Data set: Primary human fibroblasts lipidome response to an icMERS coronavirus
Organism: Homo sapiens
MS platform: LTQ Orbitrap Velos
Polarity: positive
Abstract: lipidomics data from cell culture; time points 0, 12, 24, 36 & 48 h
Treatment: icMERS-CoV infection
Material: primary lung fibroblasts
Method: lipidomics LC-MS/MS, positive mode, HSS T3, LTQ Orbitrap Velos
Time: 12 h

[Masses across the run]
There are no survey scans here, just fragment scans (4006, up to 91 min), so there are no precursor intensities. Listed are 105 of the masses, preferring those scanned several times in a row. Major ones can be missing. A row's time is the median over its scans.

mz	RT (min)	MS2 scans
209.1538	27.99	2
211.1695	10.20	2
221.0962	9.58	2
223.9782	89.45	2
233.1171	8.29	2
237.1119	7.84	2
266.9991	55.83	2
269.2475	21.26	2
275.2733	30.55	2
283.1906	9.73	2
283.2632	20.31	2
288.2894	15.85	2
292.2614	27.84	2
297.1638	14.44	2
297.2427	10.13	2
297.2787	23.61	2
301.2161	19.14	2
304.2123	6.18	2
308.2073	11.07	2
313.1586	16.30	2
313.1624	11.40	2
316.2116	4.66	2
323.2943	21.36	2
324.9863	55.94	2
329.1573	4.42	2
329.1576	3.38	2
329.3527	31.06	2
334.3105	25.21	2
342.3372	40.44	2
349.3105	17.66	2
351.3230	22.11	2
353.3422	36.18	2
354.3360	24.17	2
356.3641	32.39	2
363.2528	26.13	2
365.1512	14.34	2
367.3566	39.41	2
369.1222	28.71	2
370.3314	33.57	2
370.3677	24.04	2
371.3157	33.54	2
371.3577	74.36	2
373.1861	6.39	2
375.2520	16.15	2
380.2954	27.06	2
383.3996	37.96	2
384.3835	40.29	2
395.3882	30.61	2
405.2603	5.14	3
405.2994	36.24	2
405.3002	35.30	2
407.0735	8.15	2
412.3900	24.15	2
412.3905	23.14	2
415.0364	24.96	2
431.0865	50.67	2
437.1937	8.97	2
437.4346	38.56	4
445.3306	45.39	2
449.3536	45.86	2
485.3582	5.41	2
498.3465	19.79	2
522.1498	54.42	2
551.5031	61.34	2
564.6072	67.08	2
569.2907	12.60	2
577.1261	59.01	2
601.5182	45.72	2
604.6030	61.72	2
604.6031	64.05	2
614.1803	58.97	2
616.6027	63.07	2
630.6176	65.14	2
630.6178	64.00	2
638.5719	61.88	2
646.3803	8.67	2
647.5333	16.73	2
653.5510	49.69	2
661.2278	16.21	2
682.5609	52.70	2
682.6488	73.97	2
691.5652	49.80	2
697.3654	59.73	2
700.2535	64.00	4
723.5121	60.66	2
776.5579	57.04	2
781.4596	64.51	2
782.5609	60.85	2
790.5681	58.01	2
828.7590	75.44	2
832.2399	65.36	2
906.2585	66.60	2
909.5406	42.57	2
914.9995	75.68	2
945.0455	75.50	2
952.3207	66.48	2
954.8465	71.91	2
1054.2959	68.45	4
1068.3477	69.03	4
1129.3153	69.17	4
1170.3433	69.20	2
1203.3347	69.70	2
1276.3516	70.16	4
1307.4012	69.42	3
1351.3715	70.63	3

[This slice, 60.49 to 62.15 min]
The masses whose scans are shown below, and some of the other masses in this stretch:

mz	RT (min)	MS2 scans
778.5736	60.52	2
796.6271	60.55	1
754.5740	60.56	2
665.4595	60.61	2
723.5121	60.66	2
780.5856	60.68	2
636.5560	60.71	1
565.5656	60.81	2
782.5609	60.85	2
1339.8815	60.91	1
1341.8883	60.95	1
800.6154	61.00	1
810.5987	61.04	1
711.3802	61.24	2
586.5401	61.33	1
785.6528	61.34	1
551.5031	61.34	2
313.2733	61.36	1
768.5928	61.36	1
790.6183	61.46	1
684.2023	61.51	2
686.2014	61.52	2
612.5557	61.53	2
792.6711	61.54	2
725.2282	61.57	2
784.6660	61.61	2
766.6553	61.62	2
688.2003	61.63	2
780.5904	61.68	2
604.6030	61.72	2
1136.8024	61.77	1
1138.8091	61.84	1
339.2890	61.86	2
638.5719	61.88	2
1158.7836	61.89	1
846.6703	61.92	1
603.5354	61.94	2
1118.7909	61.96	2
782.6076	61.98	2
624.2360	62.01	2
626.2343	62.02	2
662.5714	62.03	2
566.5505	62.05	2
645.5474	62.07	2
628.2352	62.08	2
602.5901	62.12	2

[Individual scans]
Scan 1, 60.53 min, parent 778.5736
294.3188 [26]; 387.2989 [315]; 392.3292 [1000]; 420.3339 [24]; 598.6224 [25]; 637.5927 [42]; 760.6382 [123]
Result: Best ion formula, uncertain: C45H81NO7P+.
Peak formulas, by exact mass:
- 392.3292: C21H47NO3P+
- 637.5927: C44H77O2+ (CH4NO5P lost)

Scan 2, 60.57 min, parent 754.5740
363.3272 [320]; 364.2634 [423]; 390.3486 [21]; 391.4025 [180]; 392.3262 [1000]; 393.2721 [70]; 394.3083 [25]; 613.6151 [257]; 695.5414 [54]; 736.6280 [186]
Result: Best ion formula, uncertain: C43H81NO7P+.

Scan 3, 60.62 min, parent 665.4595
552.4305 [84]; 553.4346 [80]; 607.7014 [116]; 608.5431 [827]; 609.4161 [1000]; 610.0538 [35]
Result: Best ion formula, uncertain: C42H64O4P+. What was isolated is the M+2 isotope of that ion.

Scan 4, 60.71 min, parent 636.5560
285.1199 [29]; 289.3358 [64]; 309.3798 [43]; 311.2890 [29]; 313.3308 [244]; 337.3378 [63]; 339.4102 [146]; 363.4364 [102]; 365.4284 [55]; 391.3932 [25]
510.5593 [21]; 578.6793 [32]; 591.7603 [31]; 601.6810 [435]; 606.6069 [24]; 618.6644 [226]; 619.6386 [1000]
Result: Best ion formula, uncertain: C39H74NO5+. Some main peaks are unassigned, so the spectrum may be mixed.

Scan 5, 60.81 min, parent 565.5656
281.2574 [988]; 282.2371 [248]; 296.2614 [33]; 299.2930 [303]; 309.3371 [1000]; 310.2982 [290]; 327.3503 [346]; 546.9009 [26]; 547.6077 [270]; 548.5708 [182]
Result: Ion formula C36H73N2O2+; adduct and structure open. A better scan would help confirm this.

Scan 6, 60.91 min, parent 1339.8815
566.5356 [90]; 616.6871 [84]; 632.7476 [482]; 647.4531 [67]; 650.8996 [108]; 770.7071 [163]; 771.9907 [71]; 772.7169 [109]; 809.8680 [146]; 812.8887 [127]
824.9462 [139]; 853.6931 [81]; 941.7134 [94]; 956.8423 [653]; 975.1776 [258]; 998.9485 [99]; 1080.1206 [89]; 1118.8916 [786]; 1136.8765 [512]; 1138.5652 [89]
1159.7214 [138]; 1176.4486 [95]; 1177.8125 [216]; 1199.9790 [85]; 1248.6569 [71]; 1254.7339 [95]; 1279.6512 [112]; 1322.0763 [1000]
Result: Best ion formula, uncertain: C68H127N2O23+. This ion alone may not settle the call.

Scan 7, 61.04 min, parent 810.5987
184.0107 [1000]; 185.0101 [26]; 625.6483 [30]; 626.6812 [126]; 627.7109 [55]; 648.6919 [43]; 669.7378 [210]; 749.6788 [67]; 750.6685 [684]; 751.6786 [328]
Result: Best ion formula, uncertain: C46H85NO8P+. A better scan would help confirm this. Some main peaks are unassigned, so the spectrum may be mixed.

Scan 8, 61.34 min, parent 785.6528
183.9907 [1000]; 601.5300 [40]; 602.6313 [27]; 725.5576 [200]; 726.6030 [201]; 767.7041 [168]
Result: Best ion formula, uncertain: C45H90N2O6P+.

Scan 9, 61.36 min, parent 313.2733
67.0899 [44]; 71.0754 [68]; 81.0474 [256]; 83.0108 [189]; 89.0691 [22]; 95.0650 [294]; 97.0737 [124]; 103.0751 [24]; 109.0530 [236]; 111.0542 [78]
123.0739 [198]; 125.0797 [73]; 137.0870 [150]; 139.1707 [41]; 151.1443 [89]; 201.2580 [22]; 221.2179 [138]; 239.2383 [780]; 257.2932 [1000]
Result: Ion formula C19H37O3+; adduct and structure open. A better scan would help confirm this. Some main peaks are unassigned, so the spectrum may be mixed.

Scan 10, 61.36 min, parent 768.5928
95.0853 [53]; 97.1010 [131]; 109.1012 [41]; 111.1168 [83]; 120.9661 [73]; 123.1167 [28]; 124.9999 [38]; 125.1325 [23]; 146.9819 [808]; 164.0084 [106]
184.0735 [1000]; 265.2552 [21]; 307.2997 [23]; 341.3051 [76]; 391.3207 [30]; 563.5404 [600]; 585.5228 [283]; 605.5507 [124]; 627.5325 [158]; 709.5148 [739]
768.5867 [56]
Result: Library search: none. Formula: undetermined. Small ions: 111.1168 C8H15+, 97.1010 C7H13+, 95.0853 C7H11+.

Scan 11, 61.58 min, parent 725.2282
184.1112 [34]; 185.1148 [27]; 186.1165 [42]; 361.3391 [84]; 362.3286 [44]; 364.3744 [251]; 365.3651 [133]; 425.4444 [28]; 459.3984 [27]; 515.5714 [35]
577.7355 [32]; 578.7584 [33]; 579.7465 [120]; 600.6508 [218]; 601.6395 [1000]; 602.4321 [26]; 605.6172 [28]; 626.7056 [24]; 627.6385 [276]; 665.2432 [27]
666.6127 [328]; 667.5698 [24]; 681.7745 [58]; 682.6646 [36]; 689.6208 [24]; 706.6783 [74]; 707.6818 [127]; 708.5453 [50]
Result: Best ion formula, uncertain: C33H41O18+. Some main peaks are unassigned, so the spectrum may be mixed.

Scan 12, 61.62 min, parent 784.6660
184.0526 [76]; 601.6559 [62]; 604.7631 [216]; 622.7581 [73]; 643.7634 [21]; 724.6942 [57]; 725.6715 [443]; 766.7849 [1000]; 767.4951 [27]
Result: Ion formula C46H90NO8+; adduct and structure open. A better scan would help confirm this. Some main peaks are unassigned, so the spectrum may be mixed.

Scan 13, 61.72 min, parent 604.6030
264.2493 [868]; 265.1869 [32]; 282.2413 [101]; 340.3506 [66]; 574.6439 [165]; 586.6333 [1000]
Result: Ion formula C40H78NO2+; adduct and structure open. A better scan would help confirm this. Some main peaks are unassigned, so the spectrum may be mixed.

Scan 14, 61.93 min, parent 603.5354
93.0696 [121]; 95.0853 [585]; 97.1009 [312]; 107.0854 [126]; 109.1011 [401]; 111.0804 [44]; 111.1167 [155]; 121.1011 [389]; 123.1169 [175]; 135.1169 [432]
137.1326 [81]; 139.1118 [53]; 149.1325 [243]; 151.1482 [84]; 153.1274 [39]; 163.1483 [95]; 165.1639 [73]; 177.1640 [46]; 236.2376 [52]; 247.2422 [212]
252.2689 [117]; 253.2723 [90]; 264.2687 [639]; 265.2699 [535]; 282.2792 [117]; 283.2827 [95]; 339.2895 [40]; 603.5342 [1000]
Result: Best ion formula, uncertain: C39H71O4+. A better scan would help confirm this.
Peak formulas, by exact mass:
- 93.0696: C7H9+
- 95.0853: C7H11+
- 97.1009: C7H13+
- 107.0854: C8H11+
- 109.1011: C8H13+
- 111.0804: C7H11O+
- 111.1167: C8H15+
- 121.1011: C9H13+
- 123.1169: C9H15+
- 135.1169: C10H15+
- 137.1326: C10H17+
- 139.1118: C9H15O+
- 149.1325: C11H17+
- 151.1482: C11H19+
- 153.1274: C10H17O+
- 163.1483: C12H19+
- 165.1639: C12H21+
- 177.1640: C13H21+
- 247.2422: C18H31+
- 339.2895: C21H39O3+
- 603.5342: C39H71O4+ (precursor)

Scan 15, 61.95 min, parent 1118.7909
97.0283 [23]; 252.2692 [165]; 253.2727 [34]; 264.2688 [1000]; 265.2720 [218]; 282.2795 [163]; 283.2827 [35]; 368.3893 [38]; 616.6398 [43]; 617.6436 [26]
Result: Tentatively CCCCCCCCCCCCCC=CC(O)C(COC1OC(CO)C(OC2OC(CO)C(OC3OC(CO)C(O)C(O)C3O)C(O)C2O)C(O)C1O)NC(=O)CCCCCCCCCCCCCCCCCCCCCCC or a related isomer (C60H113NO18, [M+H-H2O]+).
Peak formulas, by exact mass:
- 252.2692: C17H34N+
- 264.2688: C18H34N+
- 282.2795: C18H36NO+
- 616.6398: C42H82NO+
Chance of each structure for C60H113NO18 [M+H-H2O]+:
- CCCCCCCCCCCCCC=CC(O)C(COC1OC(CO)C(OC2OC(CO)C(OC3OC(CO)C(O)C(O)C3O)C(O)C2O)C(O)C1O)NC(=O)CCCCCCCCCCCCCCCCCCCCCCC 0.25
- CCCCCCCCCCCCCC=CC(O)C(COC1OC(CO)C(O)C(OC2OC(CO)C(O)C(O)C2O)C1OC1OC(CO)C(O)C(O)C1O)NC(=O)CCCCCCCCCCCCCCCCCCCCCCC 0.07
- CCCCCCCCCCCCCC=CC(O)C(COC1OC(COC2OC(CO)C(OC3OC(CO)C(O)C(O)C3O)C(O)C2O)C(O)C(O)C1O)NC(=O)CCCCCCCCCCCCCCCCCCCCCCC 0.06
- iGb3Cer d18:1/24:0, CCCCCCCCCCCCCC=CC(O)C(COC1OC(CO)C(OC2OC(CO)C(O)C(OC3OC(CO)C(O)C(O)C3O)C2O)C(O)C1O)NC(=O)CCCCCCCCCCCCCCCCCCCCCCC 0.06
- not listed 0.56

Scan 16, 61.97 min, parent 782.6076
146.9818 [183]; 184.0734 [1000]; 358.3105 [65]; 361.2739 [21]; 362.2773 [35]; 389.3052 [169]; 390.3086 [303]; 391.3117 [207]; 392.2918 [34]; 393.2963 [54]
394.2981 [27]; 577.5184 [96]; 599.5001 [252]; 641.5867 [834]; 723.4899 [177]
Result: Best ion formula, uncertain: C45H85NO7P+. Likely class: Glycerophospholipids.
Peak formulas, by exact mass:
- 184.0734: C5H15NO4P+
- 358.3105: C24H40NO+
- 389.3052: C25H41O3+
- 577.5184: C37H69O4+
- 641.5867: C43H77O3+ (C2H8NO4P lost)

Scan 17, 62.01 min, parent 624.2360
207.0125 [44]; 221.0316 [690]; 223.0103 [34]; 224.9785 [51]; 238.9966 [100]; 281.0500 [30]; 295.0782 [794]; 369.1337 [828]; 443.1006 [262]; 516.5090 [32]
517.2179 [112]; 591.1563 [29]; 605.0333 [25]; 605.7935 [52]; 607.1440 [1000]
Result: Reads as siloxane background ion. A better scan would help confirm this.

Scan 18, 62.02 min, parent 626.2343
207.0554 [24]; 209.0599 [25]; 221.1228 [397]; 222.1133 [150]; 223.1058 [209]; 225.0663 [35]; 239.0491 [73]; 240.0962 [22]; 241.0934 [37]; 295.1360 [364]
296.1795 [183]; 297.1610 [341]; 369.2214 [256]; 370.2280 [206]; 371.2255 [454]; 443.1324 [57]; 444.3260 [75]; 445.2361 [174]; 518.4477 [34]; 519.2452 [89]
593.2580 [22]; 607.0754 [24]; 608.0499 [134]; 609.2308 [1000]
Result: Reads as siloxane background ion. A better scan would help confirm this.

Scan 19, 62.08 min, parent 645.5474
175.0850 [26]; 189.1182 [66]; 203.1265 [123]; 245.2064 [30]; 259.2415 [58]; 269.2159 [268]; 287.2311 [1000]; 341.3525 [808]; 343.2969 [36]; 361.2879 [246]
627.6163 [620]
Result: Ion formula C41H73O5+; adduct and structure open. A better scan would help confirm this. Some main peaks are unassigned, so the spectrum may be mixed.

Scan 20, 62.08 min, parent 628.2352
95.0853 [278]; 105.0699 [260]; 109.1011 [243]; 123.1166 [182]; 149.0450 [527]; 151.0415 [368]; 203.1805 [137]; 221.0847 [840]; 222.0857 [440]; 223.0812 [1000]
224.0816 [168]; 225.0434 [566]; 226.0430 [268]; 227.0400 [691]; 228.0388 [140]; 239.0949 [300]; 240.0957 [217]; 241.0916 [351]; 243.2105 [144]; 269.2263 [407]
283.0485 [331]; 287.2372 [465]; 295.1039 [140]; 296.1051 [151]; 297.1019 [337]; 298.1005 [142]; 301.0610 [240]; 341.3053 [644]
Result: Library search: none. Formula: undetermined. Small ions: 123.1166 C9H15+, 109.1011 C8H13+, 105.0699 C8H9+, 95.0853 C7H11+.

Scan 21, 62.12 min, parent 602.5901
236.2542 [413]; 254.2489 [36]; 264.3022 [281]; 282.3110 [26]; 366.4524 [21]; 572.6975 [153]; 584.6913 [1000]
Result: Ion formula C40H76NO2+; adduct and structure open. A better scan would help confirm this. Some main peaks are unassigned, so the spectrum may be mixed.

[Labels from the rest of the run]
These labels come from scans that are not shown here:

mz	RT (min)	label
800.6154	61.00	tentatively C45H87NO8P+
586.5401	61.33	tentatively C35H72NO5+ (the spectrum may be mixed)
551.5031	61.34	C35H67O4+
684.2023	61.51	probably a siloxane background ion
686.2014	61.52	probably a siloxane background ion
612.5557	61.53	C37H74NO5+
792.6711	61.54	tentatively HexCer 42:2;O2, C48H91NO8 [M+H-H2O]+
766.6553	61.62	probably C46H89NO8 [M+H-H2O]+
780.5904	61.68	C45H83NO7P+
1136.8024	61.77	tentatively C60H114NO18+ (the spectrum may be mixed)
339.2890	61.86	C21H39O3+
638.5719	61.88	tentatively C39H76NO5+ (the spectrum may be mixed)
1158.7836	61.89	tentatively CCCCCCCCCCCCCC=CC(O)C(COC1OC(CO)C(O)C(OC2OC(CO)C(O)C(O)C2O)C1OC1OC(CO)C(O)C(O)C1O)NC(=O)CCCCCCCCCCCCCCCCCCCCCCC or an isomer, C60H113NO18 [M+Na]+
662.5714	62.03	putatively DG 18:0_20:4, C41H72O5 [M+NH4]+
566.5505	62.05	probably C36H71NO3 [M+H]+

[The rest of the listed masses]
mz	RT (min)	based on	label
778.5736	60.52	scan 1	tentatively C45H81NO7P+
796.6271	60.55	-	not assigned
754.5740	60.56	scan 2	tentatively C43H81NO7P+
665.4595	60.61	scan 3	perhaps an isotope peak of C42H64O4P+
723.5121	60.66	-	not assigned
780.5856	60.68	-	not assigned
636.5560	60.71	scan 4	tentatively C39H74NO5+ (the spectrum may be mixed)
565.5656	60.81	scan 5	probably C36H73N2O2+
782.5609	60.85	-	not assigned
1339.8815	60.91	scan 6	tentatively C68H127N2O23+
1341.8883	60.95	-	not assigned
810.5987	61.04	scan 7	tentatively C46H85NO8P+ (the spectrum may be mixed)
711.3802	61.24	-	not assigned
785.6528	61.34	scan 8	tentatively C45H90N2O6P+
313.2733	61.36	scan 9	probably C19H37O3+ (the spectrum may be mixed)
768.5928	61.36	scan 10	not assigned
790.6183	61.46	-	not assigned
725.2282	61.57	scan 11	tentatively C33H41O18+ (the spectrum may be mixed)
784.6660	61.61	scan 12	probably C46H90NO8+ (the spectrum may be mixed)
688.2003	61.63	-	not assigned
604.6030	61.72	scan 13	probably C40H78NO2+ (the spectrum may be mixed)
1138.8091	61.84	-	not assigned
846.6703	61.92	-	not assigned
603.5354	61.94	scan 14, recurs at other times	tentatively C39H71O4+ (perhaps background, or a peak's tail)
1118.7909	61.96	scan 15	tentatively CCCCCCCCCCCCCC=CC(O)C(COC1OC(CO)C(OC2OC(CO)C(OC3OC(CO)C(O)C(O)C3O)C(O)C2O)C(O)C1O)NC(=O)CCCCCCCCCCCCCCCCCCCCCCC or an isomer, C60H113NO18 [M+H-H2O]+
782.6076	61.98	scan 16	tentatively C45H85NO7P+
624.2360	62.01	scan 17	probably a siloxane background ion
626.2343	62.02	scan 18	probably a siloxane background ion
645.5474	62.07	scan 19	probably C41H73O5+ (the spectrum may be mixed)
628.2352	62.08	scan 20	not assigned
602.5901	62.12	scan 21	probably C40H76NO2+ (the spectrum may be mixed)